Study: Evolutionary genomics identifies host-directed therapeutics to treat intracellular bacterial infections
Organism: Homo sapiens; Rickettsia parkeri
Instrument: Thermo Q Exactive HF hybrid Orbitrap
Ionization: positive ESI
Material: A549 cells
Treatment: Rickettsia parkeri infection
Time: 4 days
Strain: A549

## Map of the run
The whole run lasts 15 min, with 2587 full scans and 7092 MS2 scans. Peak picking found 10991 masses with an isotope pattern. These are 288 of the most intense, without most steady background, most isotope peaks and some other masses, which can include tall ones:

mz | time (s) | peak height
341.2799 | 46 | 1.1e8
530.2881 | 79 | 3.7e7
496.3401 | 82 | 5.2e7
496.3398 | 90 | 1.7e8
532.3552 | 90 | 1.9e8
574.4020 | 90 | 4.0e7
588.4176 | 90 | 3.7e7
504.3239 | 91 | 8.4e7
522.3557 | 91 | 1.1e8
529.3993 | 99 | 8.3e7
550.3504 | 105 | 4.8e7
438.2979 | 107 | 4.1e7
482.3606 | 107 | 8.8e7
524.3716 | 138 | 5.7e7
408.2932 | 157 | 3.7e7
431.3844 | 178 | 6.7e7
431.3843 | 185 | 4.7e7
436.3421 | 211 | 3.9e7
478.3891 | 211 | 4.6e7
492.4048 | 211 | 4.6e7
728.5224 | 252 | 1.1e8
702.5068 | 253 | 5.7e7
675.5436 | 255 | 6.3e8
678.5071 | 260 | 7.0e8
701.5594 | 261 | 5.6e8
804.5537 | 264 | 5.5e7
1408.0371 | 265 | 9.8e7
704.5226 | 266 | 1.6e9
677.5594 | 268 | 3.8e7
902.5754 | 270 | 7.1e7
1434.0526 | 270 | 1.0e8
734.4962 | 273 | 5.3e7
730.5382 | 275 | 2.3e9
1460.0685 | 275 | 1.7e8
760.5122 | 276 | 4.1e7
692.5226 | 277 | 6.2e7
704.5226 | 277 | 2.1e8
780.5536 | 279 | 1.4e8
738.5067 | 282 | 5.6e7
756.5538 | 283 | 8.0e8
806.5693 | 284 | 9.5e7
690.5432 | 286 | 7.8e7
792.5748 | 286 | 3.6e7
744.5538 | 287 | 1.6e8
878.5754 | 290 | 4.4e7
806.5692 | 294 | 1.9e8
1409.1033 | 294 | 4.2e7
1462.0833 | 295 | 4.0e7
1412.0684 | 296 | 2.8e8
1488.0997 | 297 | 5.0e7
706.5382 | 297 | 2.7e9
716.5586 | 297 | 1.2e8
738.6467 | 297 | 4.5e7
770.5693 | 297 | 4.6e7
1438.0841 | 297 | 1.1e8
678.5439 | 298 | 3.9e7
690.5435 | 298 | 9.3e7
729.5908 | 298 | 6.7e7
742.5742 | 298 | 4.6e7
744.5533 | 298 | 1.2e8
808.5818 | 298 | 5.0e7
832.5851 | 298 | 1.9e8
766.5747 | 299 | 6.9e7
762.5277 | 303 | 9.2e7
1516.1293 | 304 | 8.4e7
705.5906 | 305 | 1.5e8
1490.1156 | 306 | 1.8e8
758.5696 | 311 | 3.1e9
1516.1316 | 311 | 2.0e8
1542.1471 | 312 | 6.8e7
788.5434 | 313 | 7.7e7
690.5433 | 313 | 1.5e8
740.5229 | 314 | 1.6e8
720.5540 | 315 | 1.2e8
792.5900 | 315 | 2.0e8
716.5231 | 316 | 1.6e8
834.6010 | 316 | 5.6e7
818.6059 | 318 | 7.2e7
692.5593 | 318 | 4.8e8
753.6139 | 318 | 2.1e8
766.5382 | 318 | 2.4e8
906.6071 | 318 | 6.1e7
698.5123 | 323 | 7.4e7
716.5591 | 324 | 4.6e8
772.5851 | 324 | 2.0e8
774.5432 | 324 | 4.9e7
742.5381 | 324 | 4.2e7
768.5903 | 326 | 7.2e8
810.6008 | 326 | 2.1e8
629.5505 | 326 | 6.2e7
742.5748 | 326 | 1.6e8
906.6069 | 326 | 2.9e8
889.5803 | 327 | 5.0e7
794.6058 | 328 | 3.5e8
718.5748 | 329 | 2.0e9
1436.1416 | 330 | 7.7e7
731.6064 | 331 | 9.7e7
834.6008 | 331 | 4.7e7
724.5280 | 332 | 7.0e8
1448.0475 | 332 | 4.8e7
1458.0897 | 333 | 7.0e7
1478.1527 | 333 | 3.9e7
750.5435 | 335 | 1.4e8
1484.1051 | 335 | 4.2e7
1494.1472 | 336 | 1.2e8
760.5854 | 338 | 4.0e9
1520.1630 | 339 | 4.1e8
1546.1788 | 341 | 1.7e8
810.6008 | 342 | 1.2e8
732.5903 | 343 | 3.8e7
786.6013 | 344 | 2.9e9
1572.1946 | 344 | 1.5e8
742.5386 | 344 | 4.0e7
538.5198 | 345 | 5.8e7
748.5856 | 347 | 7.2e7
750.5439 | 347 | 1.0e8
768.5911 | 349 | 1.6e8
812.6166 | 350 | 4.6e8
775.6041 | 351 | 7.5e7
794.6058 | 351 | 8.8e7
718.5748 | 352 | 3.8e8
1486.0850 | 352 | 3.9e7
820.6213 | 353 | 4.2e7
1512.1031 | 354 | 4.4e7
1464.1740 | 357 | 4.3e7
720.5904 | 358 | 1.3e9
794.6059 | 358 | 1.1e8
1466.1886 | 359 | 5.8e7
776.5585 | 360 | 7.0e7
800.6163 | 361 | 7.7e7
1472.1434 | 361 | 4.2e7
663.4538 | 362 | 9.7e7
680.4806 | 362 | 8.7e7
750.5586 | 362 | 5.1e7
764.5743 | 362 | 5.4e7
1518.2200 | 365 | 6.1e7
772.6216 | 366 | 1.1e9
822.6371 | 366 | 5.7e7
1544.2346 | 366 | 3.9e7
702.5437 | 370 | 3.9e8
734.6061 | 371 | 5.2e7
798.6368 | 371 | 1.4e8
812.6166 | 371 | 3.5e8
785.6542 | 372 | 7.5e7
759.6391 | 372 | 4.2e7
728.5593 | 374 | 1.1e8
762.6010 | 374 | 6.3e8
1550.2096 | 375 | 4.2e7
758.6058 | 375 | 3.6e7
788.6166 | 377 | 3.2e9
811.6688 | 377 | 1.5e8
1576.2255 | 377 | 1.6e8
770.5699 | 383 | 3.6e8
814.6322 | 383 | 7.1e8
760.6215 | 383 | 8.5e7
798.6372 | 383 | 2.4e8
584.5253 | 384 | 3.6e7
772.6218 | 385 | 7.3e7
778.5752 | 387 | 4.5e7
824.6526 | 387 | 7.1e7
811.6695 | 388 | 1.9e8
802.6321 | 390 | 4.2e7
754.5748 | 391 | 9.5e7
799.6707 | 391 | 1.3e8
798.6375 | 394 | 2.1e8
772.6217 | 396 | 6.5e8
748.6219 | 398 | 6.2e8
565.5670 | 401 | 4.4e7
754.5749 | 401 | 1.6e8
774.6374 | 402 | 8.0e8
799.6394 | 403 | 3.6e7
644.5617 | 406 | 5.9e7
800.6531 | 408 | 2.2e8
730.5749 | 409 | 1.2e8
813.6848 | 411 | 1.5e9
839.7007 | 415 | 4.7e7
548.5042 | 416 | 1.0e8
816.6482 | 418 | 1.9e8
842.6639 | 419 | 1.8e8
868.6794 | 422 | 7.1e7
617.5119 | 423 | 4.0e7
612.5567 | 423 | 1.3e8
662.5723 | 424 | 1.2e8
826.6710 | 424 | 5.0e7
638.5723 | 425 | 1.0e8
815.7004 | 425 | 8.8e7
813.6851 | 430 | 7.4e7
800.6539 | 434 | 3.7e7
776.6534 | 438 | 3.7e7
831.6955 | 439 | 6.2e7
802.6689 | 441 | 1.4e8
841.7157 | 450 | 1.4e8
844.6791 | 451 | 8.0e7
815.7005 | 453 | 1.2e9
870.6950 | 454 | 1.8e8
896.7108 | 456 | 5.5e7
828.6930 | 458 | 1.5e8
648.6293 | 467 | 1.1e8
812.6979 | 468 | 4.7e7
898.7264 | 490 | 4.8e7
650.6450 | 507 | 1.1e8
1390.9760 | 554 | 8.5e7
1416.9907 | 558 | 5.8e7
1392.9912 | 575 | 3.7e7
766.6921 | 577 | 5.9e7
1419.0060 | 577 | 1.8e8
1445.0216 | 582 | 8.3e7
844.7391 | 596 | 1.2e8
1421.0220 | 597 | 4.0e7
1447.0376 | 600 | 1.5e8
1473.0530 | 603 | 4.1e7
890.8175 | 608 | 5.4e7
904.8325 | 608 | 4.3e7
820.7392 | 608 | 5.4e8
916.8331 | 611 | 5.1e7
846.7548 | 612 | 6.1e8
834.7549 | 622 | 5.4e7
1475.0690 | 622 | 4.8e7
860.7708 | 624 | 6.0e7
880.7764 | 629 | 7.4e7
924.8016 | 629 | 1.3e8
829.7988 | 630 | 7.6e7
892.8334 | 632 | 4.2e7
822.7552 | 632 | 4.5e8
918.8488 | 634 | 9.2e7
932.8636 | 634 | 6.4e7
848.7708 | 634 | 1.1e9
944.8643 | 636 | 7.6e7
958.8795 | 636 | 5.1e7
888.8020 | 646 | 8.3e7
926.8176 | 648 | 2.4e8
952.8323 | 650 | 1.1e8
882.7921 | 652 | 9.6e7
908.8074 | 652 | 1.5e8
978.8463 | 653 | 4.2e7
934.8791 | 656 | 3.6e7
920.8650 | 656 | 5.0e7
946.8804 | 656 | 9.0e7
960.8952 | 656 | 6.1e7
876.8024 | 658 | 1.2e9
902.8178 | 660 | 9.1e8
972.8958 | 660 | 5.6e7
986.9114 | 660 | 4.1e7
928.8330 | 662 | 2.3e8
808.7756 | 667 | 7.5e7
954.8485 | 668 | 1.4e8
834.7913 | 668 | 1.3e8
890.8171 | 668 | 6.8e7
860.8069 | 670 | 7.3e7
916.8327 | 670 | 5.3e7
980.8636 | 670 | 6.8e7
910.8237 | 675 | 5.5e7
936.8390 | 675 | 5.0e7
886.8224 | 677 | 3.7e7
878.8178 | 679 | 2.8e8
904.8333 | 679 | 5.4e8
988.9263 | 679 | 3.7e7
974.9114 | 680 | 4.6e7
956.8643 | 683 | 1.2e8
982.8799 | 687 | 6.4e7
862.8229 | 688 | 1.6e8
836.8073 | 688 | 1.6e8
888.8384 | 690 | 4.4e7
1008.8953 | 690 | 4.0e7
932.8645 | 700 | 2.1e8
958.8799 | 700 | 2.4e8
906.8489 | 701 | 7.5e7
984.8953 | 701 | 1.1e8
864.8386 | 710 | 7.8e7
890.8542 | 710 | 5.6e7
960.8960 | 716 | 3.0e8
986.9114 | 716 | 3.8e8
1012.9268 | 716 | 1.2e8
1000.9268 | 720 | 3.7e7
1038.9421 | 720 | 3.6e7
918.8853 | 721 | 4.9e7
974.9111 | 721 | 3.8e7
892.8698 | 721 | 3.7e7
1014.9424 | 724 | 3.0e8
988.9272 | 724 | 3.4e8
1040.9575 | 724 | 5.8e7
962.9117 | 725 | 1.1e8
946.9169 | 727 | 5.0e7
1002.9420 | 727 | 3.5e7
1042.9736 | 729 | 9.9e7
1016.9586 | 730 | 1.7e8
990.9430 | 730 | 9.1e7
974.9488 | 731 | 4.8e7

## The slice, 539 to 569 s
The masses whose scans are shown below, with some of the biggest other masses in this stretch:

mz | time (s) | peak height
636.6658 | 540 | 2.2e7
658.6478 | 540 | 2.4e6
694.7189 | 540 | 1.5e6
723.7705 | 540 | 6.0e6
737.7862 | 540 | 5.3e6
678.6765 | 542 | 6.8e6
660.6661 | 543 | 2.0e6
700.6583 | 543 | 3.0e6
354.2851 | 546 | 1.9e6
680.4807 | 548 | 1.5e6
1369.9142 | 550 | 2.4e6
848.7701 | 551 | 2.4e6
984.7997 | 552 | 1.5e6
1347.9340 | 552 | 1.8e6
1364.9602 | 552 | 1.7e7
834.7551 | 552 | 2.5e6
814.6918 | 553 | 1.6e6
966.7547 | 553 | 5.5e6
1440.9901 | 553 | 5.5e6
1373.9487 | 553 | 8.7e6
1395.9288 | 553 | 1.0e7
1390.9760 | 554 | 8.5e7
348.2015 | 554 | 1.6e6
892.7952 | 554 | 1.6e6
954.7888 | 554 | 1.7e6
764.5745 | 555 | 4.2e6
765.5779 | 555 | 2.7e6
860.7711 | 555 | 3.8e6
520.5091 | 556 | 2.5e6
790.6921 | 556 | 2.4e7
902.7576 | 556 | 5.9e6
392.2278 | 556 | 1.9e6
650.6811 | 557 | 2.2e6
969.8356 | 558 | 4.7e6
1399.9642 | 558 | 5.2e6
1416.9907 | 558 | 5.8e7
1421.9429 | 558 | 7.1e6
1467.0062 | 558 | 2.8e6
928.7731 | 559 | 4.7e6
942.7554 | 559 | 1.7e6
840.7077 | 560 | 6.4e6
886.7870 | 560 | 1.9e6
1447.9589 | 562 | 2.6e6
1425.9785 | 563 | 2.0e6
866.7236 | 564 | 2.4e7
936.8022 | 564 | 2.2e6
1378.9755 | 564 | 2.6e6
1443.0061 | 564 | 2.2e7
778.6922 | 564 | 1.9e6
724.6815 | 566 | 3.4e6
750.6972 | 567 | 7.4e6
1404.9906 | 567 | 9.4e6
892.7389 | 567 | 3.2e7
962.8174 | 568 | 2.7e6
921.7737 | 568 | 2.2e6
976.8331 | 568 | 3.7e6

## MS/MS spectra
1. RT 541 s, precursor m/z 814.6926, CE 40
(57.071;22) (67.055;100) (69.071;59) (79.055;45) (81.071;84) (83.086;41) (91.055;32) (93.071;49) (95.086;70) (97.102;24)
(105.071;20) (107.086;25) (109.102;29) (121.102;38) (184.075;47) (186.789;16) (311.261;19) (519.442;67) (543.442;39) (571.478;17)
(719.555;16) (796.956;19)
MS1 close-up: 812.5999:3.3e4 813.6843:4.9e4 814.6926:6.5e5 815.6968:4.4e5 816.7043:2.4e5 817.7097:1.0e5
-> Level 3: TG 48:5 | C51H88O6 | [M+NH4]+.
Assigned peaks:
57.071: C4H9+
67.055: C5H7+
69.071: C5H9+
79.055: C6H7+
81.071: C6H9+
83.086: C6H11+
91.055: C7H7+
93.071: C7H9+
95.086: C7H11+
97.102: C7H13+
105.071: C8H9+
107.086: C8H11+
109.102: C8H13+
121.102: C9H13+
311.261: C19H35O3+
571.478: C37H63O4+

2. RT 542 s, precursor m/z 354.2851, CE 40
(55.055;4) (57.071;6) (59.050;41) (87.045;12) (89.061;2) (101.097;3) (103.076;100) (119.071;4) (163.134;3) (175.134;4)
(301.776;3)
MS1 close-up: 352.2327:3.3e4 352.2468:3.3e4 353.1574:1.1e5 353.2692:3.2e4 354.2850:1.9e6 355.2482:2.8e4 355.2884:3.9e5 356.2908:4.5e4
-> C17H40NO6+; most likely C17H36O6 as [M+NH4]+. No structure assigned. Class: Organooxygen compounds.
Assigned peaks:
55.055: C4H7+
57.071: C4H9+
59.050: C3H7O+
87.045: C4H7O2+
103.076: C5H11O2+
119.071: C5H11O3+
Structure candidates for C17H36O6 [M+NH4]+, most likely first:
38% CCCCOCCOCCOCOCCOCCOCCCC
62% other

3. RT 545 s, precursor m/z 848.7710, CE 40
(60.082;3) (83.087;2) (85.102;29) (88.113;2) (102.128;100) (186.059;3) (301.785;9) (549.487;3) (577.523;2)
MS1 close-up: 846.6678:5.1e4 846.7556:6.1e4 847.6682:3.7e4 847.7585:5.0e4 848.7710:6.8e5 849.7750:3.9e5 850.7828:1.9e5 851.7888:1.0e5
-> Ion formula C53H102NO6+; adduct and structure open. Class: Glycerolipids.
Assigned peaks:
85.102: C6H13+

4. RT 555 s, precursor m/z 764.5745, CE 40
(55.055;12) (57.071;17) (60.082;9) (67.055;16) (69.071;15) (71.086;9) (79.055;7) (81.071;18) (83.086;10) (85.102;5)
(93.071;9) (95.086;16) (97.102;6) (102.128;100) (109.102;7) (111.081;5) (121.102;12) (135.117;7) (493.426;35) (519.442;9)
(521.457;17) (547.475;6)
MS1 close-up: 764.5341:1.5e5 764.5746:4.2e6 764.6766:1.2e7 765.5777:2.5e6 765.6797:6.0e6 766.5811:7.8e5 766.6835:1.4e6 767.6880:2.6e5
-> By mass alone: 135.117 C10H15+, 121.102 C9H13+, 111.081 C7H11O+, 109.102 C8H13+, 102.128 C6H16N+, 97.102 C7H13+, 95.086 C7H11+, 93.071 C7H9+, 83.086 C6H11+, 81.071 C6H9+, 79.055 C6H7+, 71.086 C5H11+, 69.071 C5H9+, 67.055 C5H7+, 60.082 C3H10N+, 57.071 C4H9+, 55.055 C4H7+. The spectrum may be mixed.

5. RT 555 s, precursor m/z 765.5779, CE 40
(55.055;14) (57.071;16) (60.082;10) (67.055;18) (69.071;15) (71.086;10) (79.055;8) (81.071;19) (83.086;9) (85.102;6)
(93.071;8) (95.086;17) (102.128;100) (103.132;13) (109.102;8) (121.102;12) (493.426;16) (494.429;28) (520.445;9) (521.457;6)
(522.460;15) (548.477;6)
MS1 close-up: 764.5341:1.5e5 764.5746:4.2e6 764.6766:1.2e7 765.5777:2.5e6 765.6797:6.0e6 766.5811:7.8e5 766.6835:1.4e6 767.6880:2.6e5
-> By mass alone: 121.102 C9H13+, 109.102 C8H13+, 102.128 C6H16N+, 95.086 C7H11+, 93.071 C7H9+, 85.102 C6H13+, 83.086 C6H11+, 81.071 C6H9+, 79.055 C6H7+, 71.086 C5H11+, 69.071 C5H9+, 67.055 C5H7+, 60.082 C3H10N+, 57.071 C4H9+, 55.055 C4H7+. The spectrum may be mixed.

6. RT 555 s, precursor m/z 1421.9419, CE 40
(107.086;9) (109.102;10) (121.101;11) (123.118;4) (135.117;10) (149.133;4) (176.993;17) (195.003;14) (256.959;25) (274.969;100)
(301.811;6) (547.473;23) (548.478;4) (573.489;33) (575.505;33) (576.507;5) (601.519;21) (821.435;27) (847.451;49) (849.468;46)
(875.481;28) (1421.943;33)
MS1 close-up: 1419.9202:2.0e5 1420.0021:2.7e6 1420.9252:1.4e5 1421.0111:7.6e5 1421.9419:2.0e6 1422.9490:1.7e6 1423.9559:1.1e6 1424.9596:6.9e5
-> Tentative composition C77H140NaO17P2+. This ion alone may not settle the call. Much of the strong signal is not assigned to this ion.

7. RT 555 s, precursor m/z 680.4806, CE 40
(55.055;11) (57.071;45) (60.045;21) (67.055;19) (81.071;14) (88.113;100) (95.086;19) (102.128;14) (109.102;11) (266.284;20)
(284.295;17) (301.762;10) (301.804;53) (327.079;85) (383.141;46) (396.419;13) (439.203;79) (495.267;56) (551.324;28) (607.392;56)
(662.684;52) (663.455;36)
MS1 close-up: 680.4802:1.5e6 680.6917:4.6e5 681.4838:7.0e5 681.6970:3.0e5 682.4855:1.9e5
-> Ion formula C42H67NO4P+; adduct and structure open. This ion alone may not settle the call.

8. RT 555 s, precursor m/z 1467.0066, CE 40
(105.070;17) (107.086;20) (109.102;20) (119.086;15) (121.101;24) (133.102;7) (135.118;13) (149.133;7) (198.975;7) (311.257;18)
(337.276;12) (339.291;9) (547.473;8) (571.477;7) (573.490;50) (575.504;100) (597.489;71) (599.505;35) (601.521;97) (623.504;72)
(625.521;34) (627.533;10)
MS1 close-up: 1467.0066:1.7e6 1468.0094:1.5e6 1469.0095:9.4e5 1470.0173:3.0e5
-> Tentative composition C81H146NO17P2+. Much of the strong signal is not assigned to this ion.

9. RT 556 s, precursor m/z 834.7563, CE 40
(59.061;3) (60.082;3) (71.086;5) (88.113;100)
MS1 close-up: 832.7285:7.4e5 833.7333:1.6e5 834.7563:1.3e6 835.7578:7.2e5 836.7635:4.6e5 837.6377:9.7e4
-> Tentative composition C52H100NO6+. Class: Glycerolipids.
Assigned peaks:
71.086: C5H11+

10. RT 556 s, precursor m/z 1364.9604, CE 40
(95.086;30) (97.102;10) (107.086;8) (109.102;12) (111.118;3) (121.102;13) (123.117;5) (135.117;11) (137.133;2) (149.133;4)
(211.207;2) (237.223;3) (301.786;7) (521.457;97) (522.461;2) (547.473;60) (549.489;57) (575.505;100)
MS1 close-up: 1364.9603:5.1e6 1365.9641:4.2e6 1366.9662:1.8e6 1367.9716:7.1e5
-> Tentative composition C73H140NO17P2+. This ion alone may not settle the call. Much of the strong signal is not assigned to this ion.

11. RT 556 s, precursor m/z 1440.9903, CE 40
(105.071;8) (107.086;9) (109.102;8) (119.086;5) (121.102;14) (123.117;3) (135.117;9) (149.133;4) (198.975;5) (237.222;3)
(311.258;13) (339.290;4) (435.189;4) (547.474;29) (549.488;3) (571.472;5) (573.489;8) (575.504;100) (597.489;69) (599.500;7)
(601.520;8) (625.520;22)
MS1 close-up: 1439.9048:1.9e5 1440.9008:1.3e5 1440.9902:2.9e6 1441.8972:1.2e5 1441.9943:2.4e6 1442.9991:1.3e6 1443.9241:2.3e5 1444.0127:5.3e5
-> Tentative composition C79H144NO17P2+. Much of the strong signal is not assigned to this ion.

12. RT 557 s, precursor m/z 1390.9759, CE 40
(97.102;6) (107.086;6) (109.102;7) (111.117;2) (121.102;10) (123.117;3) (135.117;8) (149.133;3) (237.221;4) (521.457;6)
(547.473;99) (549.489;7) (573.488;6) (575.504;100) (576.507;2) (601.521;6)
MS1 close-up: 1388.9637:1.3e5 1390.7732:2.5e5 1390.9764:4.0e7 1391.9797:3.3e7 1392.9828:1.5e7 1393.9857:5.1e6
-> Ion formula C75H142NO17P2+; adduct and structure open. Much of the strong signal is not assigned to this ion.

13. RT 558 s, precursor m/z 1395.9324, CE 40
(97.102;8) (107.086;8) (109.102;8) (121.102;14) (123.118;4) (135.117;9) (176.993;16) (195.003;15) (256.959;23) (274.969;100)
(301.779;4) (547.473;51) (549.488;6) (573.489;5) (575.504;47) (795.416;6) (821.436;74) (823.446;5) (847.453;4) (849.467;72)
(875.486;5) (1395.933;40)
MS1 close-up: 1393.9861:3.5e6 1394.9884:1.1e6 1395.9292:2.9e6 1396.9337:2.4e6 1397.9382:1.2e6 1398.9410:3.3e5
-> Appears at about the same time as scan 12, and the two masses fit one molecule, C75H138O17P2, as [M+NH4]+ there and [M+Na]+ here. The ion is then C75H138NaO17P2+.

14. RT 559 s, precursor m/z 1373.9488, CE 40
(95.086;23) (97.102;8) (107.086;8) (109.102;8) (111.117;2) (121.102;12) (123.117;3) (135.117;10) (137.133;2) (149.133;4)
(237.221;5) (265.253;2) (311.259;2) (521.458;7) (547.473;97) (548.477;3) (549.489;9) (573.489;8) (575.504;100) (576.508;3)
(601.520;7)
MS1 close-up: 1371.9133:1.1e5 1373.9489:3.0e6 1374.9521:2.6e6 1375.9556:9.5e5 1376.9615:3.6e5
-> Appears at about the same time as scan 12, and together they fit one molecule, C75H138O17P2, as [M+NH4]+ there and [M+H]+ here. So this ion is probably C75H139O17P2+.

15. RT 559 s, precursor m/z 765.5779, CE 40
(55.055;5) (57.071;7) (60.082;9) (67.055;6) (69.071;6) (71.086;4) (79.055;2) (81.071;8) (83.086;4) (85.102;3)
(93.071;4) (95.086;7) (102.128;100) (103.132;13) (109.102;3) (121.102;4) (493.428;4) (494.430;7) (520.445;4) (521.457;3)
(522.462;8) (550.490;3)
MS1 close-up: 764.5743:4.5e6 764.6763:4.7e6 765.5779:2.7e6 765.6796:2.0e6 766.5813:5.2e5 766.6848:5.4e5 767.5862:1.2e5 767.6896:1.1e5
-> By mass alone: 102.128 C6H16N+, 95.086 C7H11+, 81.071 C6H9+, 69.071 C5H9+, 67.055 C5H7+, 60.082 C3H10N+, 57.071 C4H9+, 55.055 C4H7+.

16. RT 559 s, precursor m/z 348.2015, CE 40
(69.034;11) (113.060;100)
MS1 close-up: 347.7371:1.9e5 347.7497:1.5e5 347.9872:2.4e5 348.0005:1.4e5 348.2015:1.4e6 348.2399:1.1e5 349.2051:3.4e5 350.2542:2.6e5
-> [M+NH4]+ of C16H26O7; a weak lead is Tetraethylene glycol dimethacrylate, C=C(C)C(=O)OCCOCCOCCOCCOC(=O)C(=C)C or something close to it.
Assigned peaks:
69.034: C4H5O+
113.060: C6H9O2+
Structure candidates for C16H26O7 [M+NH4]+, most likely first:
32% Tetraethylene glycol dimethacrylate, C=C(C)C(=O)OCCOCCOCCOCCOC(=O)C(=C)C
3% CC=CC(=O)OCCOCCOCCOCCOC(=O)C=CC
65% other

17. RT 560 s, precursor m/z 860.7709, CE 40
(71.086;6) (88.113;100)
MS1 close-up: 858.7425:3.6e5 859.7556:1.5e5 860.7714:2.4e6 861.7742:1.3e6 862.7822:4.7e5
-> Tentative composition C54H102NO6+.
Assigned peaks:
71.086: C5H11+

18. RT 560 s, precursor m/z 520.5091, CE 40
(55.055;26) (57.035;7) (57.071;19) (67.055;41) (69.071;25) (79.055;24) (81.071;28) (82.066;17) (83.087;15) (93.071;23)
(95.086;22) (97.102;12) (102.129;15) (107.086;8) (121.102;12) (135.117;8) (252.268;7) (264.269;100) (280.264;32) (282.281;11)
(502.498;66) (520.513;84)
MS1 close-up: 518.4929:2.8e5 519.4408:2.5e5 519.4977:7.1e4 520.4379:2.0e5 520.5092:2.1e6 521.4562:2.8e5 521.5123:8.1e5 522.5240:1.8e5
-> Ion formula C34H66NO2+; adduct and structure open.
Assigned peaks:
55.055: C4H7+
57.035: C3H5O+
57.071: C4H9+
67.055: C5H7+
69.071: C5H9+
79.055: C6H7+
81.071: C6H9+
82.066: C5H8N+
83.087: C6H11+
93.071: C7H9+
95.086: C7H11+
97.102: C7H13+
102.129: C6H16N+
107.086: C8H11+
121.102: C9H13+
135.117: C10H15+
282.281: C18H36NO+
520.513: C34H66NO2+ (precursor)

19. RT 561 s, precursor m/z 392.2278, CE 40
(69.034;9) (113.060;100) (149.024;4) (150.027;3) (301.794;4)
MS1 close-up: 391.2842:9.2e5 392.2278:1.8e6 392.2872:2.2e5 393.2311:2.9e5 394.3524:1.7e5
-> Tentatively C=C(C)C(=O)OCCOCCOCCOCCOCCOC(=O)C(=C)C (C18H30O8, [M+NH4]+).
Assigned peaks:
69.034: C4H5O+
113.060: C6H9O2+
149.024: C8H5O3+
Structure candidates for C18H30O8 [M+NH4]+, most likely first:
68% C=C(C)C(=O)OCCOCCOCCOCCOCCOC(=O)C(=C)C
32% other

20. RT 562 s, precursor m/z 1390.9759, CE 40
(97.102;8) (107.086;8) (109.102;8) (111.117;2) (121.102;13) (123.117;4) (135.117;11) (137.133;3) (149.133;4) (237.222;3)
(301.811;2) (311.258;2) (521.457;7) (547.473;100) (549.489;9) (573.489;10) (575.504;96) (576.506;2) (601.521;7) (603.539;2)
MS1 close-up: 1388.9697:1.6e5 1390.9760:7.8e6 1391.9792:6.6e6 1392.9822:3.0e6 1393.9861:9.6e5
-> Ion formula C75H142NO17P2+; adduct and structure open. Much of the strong signal is not assigned to this ion.

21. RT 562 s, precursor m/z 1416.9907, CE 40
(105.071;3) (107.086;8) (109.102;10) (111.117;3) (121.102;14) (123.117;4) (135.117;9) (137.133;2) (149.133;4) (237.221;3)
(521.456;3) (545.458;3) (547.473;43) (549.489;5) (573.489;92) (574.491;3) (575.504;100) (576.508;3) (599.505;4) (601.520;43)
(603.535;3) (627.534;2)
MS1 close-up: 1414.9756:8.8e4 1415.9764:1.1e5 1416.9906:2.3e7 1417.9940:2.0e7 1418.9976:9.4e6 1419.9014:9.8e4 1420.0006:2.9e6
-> Comes out with scan 6, and together they fit one molecule, C77H140O17P2, as [M+Na]+ there and [M+NH4]+ here. So this ion is probably C77H144NO17P2+.

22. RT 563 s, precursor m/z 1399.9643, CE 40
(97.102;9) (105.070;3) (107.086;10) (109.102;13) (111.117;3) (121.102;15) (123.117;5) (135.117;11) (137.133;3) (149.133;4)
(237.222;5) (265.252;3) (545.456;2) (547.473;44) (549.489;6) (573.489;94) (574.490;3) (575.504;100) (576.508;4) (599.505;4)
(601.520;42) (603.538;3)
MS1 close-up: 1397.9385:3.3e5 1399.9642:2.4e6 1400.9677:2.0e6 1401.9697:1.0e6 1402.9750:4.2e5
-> Elutes with scan 6, and the two masses fit one molecule, C77H140O17P2, as [M+Na]+ there and [M+H]+ here. The ion is then C77H141O17P2+.

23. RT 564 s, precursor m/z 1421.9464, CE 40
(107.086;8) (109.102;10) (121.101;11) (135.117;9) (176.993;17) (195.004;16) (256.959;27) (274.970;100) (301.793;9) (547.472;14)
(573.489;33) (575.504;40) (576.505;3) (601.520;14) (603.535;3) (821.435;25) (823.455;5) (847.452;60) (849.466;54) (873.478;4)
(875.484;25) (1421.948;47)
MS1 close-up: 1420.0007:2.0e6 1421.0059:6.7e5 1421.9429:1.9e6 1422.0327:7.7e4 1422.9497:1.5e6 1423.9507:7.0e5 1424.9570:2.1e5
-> Tentative composition C77H140NaO17P2+. This ion alone may not settle the call. Much of the strong signal is not assigned to this ion.

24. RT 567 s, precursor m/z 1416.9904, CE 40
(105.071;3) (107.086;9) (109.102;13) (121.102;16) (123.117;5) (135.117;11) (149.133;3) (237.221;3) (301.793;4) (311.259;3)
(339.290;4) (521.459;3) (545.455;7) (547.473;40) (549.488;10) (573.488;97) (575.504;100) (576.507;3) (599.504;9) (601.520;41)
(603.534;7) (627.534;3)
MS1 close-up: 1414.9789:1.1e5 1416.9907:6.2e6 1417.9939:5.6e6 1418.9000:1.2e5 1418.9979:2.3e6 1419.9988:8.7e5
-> This mass peaks at the same time as that of scan 6, and the two masses fit one molecule, C77H140O17P2, as [M+Na]+ there and [M+NH4]+ here. So this ion is probably C77H144NO17P2+.

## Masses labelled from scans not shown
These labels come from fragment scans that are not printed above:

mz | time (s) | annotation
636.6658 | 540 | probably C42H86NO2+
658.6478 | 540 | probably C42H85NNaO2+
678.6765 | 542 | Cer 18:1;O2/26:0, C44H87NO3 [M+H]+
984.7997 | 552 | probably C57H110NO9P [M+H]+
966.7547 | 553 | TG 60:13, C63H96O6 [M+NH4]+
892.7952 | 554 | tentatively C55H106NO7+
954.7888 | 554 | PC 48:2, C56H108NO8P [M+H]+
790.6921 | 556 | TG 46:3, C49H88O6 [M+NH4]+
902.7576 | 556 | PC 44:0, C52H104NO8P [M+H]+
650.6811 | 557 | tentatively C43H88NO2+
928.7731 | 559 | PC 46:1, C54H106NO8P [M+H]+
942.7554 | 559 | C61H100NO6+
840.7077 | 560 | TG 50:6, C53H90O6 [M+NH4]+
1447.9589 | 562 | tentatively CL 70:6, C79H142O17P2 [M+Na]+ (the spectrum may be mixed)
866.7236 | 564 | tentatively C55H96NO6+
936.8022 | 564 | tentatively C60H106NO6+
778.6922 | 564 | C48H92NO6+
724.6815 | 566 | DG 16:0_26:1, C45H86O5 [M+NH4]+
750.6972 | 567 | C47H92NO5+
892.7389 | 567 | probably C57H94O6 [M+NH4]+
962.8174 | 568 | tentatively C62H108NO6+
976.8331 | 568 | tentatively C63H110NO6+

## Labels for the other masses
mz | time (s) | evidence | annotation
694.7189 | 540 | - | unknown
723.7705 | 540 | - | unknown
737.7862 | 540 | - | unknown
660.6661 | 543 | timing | probably [M+H-H2O]+ of the molecule that gives 678.6765 (Cer 18:1;O2/26:0)
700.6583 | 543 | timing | probably [M+Na]+ of the molecule that gives 678.6765 (Cer 18:1;O2/26:0)
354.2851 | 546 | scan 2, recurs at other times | probably C17H36O6 [M+NH4]+ (perhaps background, or a peak's tail)
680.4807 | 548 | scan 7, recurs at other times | probably C42H67NO4P+ (perhaps background, or a peak's tail)
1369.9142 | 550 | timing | probably [M+Na]+ of the molecule that gives 1364.9602 (tentatively C73H136O17P2)
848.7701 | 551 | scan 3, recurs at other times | C53H102NO6+ (perhaps background, or a peak's tail)
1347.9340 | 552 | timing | probably [M+H]+ of the molecule that gives 1364.9602 (tentatively C73H136O17P2)
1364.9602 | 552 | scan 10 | tentatively C73H140NO17P2+ (the spectrum may be mixed), which with 1347.9340 and 1369.9142 fits [M+NH4]+ of C73H136O17P2
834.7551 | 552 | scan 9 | tentatively C52H100NO6+
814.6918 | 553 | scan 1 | TG 48:5, C51H88O6 [M+NH4]+
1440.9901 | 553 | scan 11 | tentatively C79H144NO17P2+ (the spectrum may be mixed)
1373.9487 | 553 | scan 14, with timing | probably [M+H]+ of the molecule that gives 1390.9760 (C75H138O17P2)
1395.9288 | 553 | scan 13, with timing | probably [M+Na]+ of the molecule that gives 1390.9760 (C75H138O17P2)
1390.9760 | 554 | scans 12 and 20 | probably C75H142NO17P2+ (the spectrum may be mixed), which with 1373.9487 and 1395.9288 fits [M+NH4]+ of C75H138O17P2
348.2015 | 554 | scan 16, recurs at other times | tentatively Tetraethylene glycol dimethacrylate or an isomer, C16H26O7 [M+NH4]+, usually a lab contaminant (perhaps background, or a peak's tail)
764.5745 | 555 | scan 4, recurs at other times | unknown (perhaps background, or a peak's tail)
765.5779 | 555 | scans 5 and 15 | unknown
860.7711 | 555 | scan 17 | tentatively C54H102NO6+
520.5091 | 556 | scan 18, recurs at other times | C34H66NO2+ (perhaps background, or a peak's tail)
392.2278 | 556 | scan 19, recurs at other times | tentatively C=C(C)C(=O)OCCOCCOCCOCCOCCOC(=O)C(=C)C, C18H30O8 [M+NH4]+, usually a lab contaminant (perhaps background, or a peak's tail)
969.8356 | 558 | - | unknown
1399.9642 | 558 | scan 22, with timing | probably [M+H]+ of the molecule that gives 1416.9907 (tentatively C77H140O17P2)
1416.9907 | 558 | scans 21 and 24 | tentatively C77H144NO17P2+ (the spectrum may be mixed), which with 1399.9642 and 1421.9429 fits [M+NH4]+ of C77H140O17P2
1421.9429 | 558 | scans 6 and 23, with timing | probably [M+Na]+ of the molecule that gives 1416.9907 (tentatively C77H140O17P2)
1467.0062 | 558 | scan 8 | tentatively C81H146NO17P2+ (the spectrum may be mixed)
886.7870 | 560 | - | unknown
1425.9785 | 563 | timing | probably [M+H]+ of the molecule that gives 1447.9589 (tentatively CL 70:6)
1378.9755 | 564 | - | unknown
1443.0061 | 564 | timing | probably [M+NH4]+ of the molecule that gives 1447.9589 (tentatively CL 70:6)
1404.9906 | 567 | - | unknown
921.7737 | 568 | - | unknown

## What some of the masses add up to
- At 542 s, 3 masses probably come from one molecule, Cer 18:1;O2/26:0 (C44H87NO3): 678.6765 [M+H]+, 700.6583 [M+Na]+ and 660.6661 [M+H-H2O]+.
- At 552 s, 3 masses probably come from one molecule, C73H136O17P2: 1364.9602 [M+NH4]+, 1347.9340 [M+H]+ and 1369.9142 [M+Na]+.
- At 554 s, 3 masses probably come from one molecule, C75H138O17P2: 1390.9760 [M+NH4]+, 1373.9487 [M+H]+ and 1395.9288 [M+Na]+.
- At 558 s, 3 masses probably come from one molecule, C77H140O17P2: 1416.9907 [M+NH4]+, 1399.9642 [M+H]+ and 1421.9429 [M+Na]+.
- At 562 s, 3 masses probably come from one molecule, tentatively CL 70:6 (C79H142O17P2): 1447.9589 [M+Na]+, 1425.9785 [M+H]+ and 1443.0061 [M+NH4]+.